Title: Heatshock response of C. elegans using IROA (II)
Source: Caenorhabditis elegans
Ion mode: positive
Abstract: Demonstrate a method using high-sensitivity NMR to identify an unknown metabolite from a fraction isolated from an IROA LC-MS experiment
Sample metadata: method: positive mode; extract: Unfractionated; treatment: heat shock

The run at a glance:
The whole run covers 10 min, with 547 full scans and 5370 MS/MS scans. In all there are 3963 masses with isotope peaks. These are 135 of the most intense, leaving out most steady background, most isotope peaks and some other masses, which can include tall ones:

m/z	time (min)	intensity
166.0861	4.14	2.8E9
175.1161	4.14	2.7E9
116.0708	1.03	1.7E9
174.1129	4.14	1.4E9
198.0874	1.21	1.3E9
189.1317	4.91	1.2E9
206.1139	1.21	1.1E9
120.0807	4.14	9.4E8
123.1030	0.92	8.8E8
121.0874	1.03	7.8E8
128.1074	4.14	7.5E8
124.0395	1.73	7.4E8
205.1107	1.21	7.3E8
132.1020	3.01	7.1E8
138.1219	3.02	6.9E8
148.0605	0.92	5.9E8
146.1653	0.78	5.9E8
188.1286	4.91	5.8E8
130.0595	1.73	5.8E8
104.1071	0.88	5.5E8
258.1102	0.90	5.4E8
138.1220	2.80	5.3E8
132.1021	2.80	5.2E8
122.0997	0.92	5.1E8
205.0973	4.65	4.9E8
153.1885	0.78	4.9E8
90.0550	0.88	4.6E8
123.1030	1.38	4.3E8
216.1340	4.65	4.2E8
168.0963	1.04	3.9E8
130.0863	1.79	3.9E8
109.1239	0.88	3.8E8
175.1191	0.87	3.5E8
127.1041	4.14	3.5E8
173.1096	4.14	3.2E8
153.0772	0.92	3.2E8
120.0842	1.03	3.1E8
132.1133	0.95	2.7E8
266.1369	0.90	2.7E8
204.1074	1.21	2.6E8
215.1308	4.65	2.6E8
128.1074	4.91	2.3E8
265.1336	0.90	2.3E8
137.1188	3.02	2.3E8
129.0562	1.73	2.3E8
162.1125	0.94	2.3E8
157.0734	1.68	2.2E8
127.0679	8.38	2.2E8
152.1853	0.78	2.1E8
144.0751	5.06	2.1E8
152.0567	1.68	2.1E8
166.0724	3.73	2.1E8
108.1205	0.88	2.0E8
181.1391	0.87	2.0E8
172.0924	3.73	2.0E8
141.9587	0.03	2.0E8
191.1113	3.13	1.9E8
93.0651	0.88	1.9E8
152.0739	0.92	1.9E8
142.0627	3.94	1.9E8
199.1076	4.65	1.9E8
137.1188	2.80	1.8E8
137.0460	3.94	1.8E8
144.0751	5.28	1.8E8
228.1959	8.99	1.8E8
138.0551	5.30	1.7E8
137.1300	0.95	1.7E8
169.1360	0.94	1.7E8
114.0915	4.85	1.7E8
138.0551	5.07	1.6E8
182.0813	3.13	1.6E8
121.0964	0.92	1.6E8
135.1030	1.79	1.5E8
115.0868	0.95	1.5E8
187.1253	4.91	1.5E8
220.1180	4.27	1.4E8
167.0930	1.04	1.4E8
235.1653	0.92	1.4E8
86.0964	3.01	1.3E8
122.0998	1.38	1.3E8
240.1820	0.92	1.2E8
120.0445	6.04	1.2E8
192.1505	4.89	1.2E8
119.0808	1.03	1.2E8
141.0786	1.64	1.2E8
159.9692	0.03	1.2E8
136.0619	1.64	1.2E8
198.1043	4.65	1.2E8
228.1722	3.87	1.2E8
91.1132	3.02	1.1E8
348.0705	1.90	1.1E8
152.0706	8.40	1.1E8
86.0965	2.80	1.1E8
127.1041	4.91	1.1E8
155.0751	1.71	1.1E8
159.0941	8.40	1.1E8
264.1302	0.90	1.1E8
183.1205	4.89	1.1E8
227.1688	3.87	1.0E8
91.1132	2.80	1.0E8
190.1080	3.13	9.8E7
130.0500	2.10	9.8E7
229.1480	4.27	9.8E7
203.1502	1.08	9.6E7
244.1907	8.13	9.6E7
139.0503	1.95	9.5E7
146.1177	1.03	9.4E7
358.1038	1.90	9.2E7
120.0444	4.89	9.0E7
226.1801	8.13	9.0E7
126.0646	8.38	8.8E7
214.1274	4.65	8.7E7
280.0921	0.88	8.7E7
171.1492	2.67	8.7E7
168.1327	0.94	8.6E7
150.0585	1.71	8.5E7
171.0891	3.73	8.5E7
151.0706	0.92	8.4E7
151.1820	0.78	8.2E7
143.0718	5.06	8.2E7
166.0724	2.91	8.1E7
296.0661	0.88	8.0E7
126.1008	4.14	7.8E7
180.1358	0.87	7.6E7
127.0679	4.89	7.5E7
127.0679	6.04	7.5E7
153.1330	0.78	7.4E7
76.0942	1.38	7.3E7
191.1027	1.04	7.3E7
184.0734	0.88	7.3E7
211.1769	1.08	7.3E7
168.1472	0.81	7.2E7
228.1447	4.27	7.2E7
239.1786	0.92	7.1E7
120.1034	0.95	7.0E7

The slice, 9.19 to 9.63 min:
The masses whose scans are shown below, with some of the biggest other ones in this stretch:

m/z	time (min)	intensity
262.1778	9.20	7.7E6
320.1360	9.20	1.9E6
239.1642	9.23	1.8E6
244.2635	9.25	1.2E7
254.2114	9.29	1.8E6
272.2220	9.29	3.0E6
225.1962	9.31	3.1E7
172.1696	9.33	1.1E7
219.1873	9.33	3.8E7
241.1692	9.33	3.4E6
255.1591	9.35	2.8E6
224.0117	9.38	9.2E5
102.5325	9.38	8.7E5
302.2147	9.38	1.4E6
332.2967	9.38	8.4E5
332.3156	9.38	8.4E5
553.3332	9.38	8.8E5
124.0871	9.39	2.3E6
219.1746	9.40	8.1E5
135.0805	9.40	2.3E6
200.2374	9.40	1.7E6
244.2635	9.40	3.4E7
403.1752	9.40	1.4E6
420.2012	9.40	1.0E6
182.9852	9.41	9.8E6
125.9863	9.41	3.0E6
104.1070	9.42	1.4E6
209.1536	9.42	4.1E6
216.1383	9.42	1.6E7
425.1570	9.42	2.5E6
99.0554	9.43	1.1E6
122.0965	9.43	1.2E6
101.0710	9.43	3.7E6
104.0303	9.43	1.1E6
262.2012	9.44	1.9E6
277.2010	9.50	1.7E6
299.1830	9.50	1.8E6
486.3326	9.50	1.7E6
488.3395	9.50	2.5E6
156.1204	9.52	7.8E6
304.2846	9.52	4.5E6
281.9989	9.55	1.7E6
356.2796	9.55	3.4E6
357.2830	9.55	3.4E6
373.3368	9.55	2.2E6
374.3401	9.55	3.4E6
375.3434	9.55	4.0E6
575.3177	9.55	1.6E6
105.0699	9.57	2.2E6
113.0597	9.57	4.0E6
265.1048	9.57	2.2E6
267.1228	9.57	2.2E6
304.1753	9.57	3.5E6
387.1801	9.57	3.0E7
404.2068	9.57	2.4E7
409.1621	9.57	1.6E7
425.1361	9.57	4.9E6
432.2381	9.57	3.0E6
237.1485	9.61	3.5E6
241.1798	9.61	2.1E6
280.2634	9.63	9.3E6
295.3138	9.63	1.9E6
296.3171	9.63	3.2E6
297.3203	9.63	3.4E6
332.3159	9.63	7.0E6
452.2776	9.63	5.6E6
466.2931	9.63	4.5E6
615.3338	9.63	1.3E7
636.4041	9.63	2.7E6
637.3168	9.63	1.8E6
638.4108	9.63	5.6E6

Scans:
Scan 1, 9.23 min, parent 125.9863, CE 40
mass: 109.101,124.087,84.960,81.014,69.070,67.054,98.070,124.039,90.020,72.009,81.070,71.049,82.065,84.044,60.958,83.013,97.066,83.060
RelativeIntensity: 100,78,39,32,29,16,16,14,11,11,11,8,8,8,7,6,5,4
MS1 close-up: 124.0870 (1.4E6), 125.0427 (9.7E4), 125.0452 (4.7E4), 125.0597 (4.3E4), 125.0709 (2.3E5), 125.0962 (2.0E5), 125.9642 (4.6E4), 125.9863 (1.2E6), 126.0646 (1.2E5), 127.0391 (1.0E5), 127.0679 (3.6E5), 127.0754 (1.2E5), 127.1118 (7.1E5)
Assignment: Unknown.

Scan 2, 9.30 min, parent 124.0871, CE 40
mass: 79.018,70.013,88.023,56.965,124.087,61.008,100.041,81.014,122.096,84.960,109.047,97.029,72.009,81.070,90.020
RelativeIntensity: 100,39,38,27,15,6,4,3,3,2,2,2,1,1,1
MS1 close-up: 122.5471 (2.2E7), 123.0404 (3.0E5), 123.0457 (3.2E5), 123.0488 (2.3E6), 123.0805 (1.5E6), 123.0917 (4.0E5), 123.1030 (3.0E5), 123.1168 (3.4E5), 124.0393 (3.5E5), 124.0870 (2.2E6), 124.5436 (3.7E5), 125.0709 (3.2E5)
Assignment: Best ion formula, uncertain: C6H10N3+. This spectrum alone may not be enough to confirm it.

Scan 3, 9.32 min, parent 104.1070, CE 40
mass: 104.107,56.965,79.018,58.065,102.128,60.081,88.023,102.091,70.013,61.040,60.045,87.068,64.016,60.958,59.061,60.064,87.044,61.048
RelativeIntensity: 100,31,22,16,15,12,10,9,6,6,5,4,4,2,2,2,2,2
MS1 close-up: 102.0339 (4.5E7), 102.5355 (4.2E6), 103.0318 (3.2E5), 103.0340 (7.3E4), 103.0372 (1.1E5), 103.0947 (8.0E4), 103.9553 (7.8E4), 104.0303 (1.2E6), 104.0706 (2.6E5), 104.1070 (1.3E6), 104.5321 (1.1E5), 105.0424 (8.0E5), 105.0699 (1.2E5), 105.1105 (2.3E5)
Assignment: Losses from the precursor: C2H6O to 58.065. Small ions: 102.091 C5H12NO+, 60.081 C3H10N+, 60.045 C2H6NO+, 59.061 C2H7N2+, 58.065 C3H8N+. The spectrum may be mixed.

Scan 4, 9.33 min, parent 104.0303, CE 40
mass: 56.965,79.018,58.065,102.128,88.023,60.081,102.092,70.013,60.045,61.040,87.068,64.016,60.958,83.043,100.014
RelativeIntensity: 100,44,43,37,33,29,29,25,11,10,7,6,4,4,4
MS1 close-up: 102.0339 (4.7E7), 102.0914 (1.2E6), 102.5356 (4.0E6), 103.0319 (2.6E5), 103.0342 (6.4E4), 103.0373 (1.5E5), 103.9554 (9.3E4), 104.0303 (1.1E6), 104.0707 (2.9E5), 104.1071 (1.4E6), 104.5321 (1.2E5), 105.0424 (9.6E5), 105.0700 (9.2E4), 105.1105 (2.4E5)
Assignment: Unassigned. The spectrum may be mixed.

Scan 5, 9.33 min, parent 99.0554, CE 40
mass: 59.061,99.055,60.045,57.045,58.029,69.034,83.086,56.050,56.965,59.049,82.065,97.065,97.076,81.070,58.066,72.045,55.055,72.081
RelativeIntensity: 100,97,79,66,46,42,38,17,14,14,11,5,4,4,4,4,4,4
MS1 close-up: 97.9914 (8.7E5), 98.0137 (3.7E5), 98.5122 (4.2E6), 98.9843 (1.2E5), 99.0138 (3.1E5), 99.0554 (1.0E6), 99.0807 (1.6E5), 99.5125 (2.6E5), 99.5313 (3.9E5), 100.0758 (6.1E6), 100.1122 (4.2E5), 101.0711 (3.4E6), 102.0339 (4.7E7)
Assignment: Fragment formulas: 72.045 C3H6NO+, 60.045 C2H6NO+, 59.049 C3H7O+, 58.029 C2H4NO+, 57.045 C2H5N2+, 56.050 C3H6N+. Composition C4H7N2O+; not identified further. Estimated probability 0.97.

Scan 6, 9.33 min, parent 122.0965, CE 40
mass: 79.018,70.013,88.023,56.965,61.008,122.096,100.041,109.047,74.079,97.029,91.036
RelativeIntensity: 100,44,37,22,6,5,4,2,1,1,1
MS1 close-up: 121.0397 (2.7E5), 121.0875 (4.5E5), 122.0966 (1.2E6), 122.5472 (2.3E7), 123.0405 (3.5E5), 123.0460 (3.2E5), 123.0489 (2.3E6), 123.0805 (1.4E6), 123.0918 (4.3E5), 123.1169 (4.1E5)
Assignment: Best ion formula, uncertain: C8H12N+. This spectrum alone may not be enough to confirm it. Some main peaks are unassigned, so the spectrum may be mixed. The spectrum may be mixed.

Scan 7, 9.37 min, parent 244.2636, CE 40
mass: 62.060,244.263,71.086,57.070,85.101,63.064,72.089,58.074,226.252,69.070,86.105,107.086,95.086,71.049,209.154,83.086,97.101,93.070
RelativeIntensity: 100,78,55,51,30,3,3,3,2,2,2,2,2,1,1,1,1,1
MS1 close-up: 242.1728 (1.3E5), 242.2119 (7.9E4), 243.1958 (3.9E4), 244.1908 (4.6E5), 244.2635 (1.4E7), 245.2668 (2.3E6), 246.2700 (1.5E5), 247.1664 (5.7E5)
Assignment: Ion C15H34NO+, likely [M+H]+ of C15H33NO; structure open. Estimated probability 0.99.
Structure candidates for C15H33NO [M+H]+, most likely first: 2-(tridecan-2-ylamino)ethanol, CCCCCCCCCCCC(C)NCCO: 16% | not listed: 84%

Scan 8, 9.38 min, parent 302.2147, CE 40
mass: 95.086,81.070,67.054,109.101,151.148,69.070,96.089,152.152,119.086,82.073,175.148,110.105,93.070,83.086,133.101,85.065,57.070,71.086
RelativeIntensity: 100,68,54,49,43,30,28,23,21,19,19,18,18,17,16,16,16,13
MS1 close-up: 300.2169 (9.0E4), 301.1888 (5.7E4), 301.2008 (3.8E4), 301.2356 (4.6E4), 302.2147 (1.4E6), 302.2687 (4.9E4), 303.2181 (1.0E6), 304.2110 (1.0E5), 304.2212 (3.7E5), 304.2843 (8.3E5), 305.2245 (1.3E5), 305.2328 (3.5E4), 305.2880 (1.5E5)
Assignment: Small ions: 151.148 C11H19+, 109.101 C8H13+, 95.086 C7H11+, 81.070 C6H9+, 67.054 C5H7+.

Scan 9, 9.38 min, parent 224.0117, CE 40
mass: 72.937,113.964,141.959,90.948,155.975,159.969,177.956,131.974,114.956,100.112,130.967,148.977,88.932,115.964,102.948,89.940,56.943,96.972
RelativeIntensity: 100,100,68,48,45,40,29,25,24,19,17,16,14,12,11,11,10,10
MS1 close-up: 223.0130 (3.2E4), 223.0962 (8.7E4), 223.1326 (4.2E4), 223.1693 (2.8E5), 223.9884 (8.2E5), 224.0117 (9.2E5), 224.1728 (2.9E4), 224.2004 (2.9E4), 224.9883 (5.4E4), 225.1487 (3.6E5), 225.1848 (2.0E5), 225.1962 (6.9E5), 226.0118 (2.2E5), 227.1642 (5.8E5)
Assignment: Reads as inorganic or metal-containing ion. Estimated probability 0.80.

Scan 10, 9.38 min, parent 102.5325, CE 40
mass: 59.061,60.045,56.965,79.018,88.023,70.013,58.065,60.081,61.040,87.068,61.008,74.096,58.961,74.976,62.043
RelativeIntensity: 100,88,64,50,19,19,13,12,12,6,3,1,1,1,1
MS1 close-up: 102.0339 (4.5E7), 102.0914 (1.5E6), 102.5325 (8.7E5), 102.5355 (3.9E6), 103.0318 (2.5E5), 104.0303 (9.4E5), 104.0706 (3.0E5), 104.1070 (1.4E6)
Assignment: No annotation. The spectrum may be mixed.

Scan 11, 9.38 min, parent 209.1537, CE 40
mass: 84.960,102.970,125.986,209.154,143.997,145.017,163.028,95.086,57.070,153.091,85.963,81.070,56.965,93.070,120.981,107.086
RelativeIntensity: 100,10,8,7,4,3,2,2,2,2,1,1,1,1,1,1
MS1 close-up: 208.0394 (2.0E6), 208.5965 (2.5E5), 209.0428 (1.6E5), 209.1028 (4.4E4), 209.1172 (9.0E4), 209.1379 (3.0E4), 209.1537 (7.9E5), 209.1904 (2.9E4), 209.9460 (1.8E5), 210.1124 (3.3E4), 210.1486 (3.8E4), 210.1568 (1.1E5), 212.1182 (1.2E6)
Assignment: Best ion formula, uncertain: C13H21O2+. This spectrum alone may not be enough to confirm it. Some main peaks are unassigned, so the spectrum may be mixed. The spectrum may be mixed.

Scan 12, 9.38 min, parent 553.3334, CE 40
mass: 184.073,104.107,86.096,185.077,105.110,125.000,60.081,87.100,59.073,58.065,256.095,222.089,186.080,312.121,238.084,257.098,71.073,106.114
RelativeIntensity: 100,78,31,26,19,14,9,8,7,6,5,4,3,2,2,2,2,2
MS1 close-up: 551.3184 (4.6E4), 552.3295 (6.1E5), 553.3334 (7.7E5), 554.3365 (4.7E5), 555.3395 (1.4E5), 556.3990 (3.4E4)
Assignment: Small ions: 104.107 C5H14NO+, 86.096 C5H12N+, 60.081 C3H10N+, 58.065 C3H8N+. Possible markers: 104.107 (choline).

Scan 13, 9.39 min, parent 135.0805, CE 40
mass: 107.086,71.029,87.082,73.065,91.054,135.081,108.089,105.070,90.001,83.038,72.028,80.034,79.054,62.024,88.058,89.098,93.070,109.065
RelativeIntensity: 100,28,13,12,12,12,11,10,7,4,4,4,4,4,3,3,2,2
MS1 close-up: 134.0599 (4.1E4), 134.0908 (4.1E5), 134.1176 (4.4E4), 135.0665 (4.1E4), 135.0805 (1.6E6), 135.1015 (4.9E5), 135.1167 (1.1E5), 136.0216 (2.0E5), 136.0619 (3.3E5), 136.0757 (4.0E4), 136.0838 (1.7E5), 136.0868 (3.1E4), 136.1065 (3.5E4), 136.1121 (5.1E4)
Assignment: Ion C9H11O+, likely [M+H]+ of C9H10O; structure open. Estimated probability 0.94. Likely class: Benzene and substituted derivatives.
Structure candidates for C9H10O [M+H]+, most likely first: 2,4-Dimethylbenzaldehyde, Cc1ccc(C=O)c(C)c1: 6% | 3,4-Dimethylbenzaldehyde, Cc1ccc(C=O)cc1C: 6% | 3,5-Dimethylbenzaldehyde, Cc1cc(C)cc(C=O)c1: 5% | 2,3-Dimethylbenzaldehyde, Cc1cccc(C=O)c1C: 4% | not listed: 79%

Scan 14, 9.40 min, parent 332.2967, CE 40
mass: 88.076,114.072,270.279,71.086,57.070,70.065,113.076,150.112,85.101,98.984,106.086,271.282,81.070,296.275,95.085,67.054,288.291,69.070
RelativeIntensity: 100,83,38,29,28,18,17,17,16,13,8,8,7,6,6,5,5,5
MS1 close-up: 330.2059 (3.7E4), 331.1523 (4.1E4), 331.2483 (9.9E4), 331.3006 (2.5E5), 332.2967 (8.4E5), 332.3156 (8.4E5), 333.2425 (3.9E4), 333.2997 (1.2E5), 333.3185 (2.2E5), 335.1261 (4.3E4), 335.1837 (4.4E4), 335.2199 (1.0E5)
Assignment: Small ions: 88.076 C4H10NO+, 85.101 C6H13+, 71.086 C5H11+, 70.065 C4H8N+, 57.070 C4H9+. Possible markers: 70.065 (proline immonium).

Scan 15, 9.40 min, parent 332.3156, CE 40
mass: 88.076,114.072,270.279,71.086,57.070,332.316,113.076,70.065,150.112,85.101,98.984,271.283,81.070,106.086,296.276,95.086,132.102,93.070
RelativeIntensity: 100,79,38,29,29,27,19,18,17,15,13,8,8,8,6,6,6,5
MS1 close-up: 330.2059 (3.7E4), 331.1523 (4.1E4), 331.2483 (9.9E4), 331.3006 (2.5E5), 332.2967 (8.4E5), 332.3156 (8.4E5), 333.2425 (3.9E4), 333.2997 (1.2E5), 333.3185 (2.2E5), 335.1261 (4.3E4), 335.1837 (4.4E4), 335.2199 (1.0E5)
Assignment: Composition C19H42NO3+; not identified further. Estimated probability 0.90.

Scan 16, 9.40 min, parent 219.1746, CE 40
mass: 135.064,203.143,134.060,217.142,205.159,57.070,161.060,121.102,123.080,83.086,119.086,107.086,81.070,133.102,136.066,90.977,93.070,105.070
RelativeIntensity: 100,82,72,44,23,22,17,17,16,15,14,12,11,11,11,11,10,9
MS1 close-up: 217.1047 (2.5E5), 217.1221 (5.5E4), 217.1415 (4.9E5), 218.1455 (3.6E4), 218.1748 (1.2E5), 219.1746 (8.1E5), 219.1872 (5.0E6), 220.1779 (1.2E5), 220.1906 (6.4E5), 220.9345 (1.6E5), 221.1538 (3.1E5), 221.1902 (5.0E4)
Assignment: Peaks explained: 205.159 C14H21O+, 203.143 C14H19O+, 123.080 C8H11O+, 121.102 C9H13+, 83.086 C6H11+, 57.070 C4H9+. Best ion formula, uncertain: C15H23O+. The spectrum may be mixed.

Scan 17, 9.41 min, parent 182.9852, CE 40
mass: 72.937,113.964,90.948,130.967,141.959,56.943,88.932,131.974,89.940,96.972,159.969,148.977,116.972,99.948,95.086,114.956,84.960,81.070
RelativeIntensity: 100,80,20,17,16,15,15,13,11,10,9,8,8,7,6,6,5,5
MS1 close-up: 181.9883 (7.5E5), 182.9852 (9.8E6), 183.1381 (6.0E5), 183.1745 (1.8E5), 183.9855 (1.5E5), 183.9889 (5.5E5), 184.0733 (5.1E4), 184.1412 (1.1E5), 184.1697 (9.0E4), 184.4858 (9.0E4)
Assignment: Reads as inorganic or metal-containing ion. Estimated probability 0.80.

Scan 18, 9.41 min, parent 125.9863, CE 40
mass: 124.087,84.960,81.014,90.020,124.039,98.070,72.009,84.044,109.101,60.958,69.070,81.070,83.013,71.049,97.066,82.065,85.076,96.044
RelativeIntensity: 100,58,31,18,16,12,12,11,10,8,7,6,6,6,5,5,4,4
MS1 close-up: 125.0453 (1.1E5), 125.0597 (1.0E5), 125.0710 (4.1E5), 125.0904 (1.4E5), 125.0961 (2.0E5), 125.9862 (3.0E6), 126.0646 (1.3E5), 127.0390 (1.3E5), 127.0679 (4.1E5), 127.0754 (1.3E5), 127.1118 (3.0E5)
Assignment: Unassigned.

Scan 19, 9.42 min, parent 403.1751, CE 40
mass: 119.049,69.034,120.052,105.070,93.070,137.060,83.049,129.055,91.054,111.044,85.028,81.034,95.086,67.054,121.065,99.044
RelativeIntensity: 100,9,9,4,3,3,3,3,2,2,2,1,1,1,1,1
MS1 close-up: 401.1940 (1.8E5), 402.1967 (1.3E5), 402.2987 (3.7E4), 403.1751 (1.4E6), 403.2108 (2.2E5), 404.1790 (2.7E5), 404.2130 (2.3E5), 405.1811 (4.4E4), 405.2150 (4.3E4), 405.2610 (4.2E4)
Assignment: Ion C22H27O7+, likely [M+H]+ of C22H26O7; structure open. Estimated probability 0.94. Likely class: Benzene and substituted derivatives.
Structure candidates for C22H26O7 [M+H]+, most likely first: Cc1ccc(C2OC3COC(c4ccc(CO)cc4)OC3C(C(O)CO)O2)cc1 (in silico): 6% | Cc1ccc(C2OCC3OC(c4ccc(CO)cc4)OC(C(O)CO)C3O2)cc1 (in silico): 4% | Cc1ccc(C(=O)OCC(O)C(O)C(O)C2COC(c3ccc(C)cc3)O2)cc1 (in silico): 4% | not listed: 86%

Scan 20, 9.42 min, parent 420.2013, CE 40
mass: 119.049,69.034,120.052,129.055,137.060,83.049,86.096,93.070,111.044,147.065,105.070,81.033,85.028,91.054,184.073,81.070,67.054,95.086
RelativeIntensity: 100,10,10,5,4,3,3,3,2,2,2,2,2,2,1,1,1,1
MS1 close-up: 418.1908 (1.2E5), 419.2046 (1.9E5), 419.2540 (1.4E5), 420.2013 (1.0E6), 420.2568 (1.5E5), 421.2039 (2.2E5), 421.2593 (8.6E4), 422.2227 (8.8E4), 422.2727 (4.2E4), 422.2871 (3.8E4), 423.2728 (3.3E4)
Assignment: Appears at about the same time as scan 19, and the two masses fit one molecule, C22H26O7, as [M+H]+ there and [M+NH4]+ here. So this ion is probably C22H30NO7+.

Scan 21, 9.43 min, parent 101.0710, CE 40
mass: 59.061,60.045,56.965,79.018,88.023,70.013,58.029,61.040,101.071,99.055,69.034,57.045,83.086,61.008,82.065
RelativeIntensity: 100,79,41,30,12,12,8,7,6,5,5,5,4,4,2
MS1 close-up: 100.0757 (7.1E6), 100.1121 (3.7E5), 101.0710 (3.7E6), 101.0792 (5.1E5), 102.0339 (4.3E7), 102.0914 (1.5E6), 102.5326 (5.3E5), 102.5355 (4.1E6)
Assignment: Peaks explained: 60.045 C2H6NO+, 59.061 C2H7N2+. Best ion formula, uncertain: C4H9N2O+. Estimated probability 0.88.

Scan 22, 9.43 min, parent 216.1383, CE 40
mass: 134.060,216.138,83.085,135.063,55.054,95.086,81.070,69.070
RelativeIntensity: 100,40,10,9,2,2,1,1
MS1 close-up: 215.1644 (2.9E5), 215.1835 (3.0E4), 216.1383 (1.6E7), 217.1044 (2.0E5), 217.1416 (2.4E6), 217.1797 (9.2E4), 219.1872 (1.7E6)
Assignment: Fragments: 134.060 C8H8NO+, 83.085 C6H11+. Ion C14H18NO+, likely [M+H]+ of C14H17NO; structure open. Estimated probability 0.97.
Structure candidates for C14H17NO [M+H]+, most likely first: 3-cyclohexyl-1H-indol-5-ol, Oc1ccc2[nH]cc(C3CCCCC3)c2c1: 48% | 3-cyclohexyl-1,3-dihydroindol-2-one, O=C1Nc2ccccc2C1C1CCCCC1: 13% | 5-cyclohexyl-1,3-dihydroindol-2-one, O=C1Cc2cc(C3CCCCC3)ccc2N1: 9% | not listed: 30%

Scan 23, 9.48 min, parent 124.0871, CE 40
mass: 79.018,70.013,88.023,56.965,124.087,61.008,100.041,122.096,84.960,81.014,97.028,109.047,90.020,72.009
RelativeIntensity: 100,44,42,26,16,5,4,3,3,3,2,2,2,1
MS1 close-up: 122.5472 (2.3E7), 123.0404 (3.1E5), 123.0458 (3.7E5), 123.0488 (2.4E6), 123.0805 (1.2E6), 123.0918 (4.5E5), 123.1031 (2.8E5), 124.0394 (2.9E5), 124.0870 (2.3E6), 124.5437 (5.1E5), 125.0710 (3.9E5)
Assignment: Best ion formula, uncertain: C6H10N3+. This spectrum alone may not be enough to confirm it.

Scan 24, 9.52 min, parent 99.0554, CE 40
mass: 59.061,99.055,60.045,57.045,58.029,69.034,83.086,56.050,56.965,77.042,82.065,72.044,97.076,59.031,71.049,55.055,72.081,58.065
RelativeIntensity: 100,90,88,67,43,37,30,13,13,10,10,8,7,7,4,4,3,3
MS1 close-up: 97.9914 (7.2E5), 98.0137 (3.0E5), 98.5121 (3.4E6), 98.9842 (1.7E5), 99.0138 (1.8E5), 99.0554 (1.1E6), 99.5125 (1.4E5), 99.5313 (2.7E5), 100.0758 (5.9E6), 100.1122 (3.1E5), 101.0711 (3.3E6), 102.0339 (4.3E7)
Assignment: Fragments: 60.045 C2H6NO+, 58.029 C2H4NO+, 57.045 C2H5N2+. Composition C4H7N2O+; not identified further. Estimated probability 0.97.

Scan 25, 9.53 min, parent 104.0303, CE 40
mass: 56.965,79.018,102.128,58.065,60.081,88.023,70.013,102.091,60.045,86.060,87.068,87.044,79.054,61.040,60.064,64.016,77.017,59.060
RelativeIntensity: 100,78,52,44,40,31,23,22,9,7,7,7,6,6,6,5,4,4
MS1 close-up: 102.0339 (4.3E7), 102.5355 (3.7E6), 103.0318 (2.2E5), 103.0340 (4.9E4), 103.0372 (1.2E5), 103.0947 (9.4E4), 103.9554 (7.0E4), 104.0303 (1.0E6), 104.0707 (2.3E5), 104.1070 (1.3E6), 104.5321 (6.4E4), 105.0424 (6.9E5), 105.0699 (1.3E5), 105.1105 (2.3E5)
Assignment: Unassigned. The spectrum may be mixed.

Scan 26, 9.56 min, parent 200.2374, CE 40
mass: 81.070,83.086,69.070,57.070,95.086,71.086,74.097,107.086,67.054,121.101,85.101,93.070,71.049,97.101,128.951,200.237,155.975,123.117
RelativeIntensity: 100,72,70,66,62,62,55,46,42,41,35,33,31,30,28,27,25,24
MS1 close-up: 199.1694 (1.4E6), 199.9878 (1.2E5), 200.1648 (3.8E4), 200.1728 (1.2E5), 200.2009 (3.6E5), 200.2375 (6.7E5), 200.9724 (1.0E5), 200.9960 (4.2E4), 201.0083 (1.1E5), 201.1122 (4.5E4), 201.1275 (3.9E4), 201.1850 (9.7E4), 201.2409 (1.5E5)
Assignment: Assigned ions: 97.101 C7H13+, 85.101 C6H13+, 83.086 C6H11+, 71.086 C5H11+, 69.070 C5H9+, 57.070 C4H9+. Composition C13H30N+; not identified further. The spectrum may be mixed.

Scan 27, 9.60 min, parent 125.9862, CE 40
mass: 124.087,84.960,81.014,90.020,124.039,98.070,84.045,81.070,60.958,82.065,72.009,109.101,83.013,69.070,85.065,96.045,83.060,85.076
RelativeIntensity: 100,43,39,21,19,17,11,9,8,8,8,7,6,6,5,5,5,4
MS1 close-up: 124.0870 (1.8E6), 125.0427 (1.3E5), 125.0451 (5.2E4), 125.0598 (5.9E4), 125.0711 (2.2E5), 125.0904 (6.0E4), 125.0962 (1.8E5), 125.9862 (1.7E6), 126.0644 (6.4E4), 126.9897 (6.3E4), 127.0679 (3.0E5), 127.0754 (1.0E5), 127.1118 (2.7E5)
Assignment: Unknown.

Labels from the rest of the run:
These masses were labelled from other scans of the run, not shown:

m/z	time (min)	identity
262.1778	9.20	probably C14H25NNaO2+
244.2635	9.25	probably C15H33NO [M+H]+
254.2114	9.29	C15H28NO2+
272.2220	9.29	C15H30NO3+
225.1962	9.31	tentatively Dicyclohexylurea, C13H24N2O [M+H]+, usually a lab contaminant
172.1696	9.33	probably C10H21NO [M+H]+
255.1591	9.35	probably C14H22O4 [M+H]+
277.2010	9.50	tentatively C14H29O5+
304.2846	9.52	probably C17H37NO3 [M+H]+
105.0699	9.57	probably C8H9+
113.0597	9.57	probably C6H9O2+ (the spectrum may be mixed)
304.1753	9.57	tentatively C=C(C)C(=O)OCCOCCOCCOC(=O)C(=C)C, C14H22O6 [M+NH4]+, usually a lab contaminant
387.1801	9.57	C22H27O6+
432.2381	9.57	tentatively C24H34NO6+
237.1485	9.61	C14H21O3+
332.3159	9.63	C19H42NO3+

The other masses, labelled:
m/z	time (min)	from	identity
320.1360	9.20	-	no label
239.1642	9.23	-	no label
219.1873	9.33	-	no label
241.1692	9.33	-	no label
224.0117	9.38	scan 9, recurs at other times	probably an inorganic or metal-containing ion (perhaps background, or a peak's tail)
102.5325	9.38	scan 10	no label
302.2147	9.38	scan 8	no label
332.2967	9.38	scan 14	no label
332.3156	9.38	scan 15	C19H42NO3+
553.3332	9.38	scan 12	no label
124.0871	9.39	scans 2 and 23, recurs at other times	tentatively C6H10N3+ (perhaps background, or a peak's tail)
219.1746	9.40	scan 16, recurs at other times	tentatively C15H23O+ (the spectrum may be mixed) (perhaps background, or a peak's tail)
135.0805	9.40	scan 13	probably C9H10O [M+H]+
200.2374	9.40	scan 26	probably C13H30N+ (the spectrum may be mixed)
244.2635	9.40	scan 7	probably C15H33NO [M+H]+
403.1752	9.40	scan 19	probably C22H26O7 [M+H]+
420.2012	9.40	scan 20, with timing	probably [M+NH4]+ of the molecule that gives 403.1752 (C22H26O7)
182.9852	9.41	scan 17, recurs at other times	probably an inorganic or metal-containing ion (perhaps background, or a peak's tail)
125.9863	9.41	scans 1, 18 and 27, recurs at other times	no label (perhaps background, or a peak's tail)
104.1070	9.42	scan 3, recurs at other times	no label (perhaps background, or a peak's tail)
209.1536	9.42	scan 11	tentatively C13H21O2+ (the spectrum may be mixed)
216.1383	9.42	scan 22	probably C14H17NO [M+H]+
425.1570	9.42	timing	probably [M+Na]+ of the molecule that gives 403.1752 (C22H26O7)
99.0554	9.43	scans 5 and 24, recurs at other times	C4H7N2O+ (perhaps background, or a peak's tail)
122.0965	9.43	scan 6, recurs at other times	tentatively C8H12N+ (the spectrum may be mixed) (perhaps background, or a peak's tail)
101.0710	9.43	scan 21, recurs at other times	tentatively C4H9N2O+ (perhaps background, or a peak's tail)
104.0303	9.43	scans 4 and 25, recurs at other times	no label (perhaps background, or a peak's tail)
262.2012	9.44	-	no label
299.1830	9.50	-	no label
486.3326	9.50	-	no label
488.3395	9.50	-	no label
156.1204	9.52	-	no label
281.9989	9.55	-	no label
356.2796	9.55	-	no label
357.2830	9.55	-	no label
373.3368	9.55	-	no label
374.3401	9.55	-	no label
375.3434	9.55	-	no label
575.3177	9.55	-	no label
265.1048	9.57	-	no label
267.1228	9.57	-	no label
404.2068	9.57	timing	probably [M+NH4]+ of the molecule that gives 387.1801 (C22H26O6)
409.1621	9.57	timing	probably [M+Na]+ of the molecule that gives 387.1801 (C22H26O6)
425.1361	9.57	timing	probably [M+K]+ of the molecule that gives 387.1801 (C22H26O6)
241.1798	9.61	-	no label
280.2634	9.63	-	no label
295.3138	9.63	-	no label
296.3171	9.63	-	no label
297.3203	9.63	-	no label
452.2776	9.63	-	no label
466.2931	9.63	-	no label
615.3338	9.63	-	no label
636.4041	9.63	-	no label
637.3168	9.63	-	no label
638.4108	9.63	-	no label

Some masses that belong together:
- At 9.40 min, 3 masses probably come from one molecule, C22H26O7: 403.1752 [M+H]+, 425.1570 [M+Na]+ and 420.2012 [M+NH4]+.
- At 9.57 min, 4 masses probably come from one molecule, C22H26O6: 387.1801 [M+H]+, 409.1621 [M+Na]+, 404.2068 [M+NH4]+ and 425.1361 [M+K]+.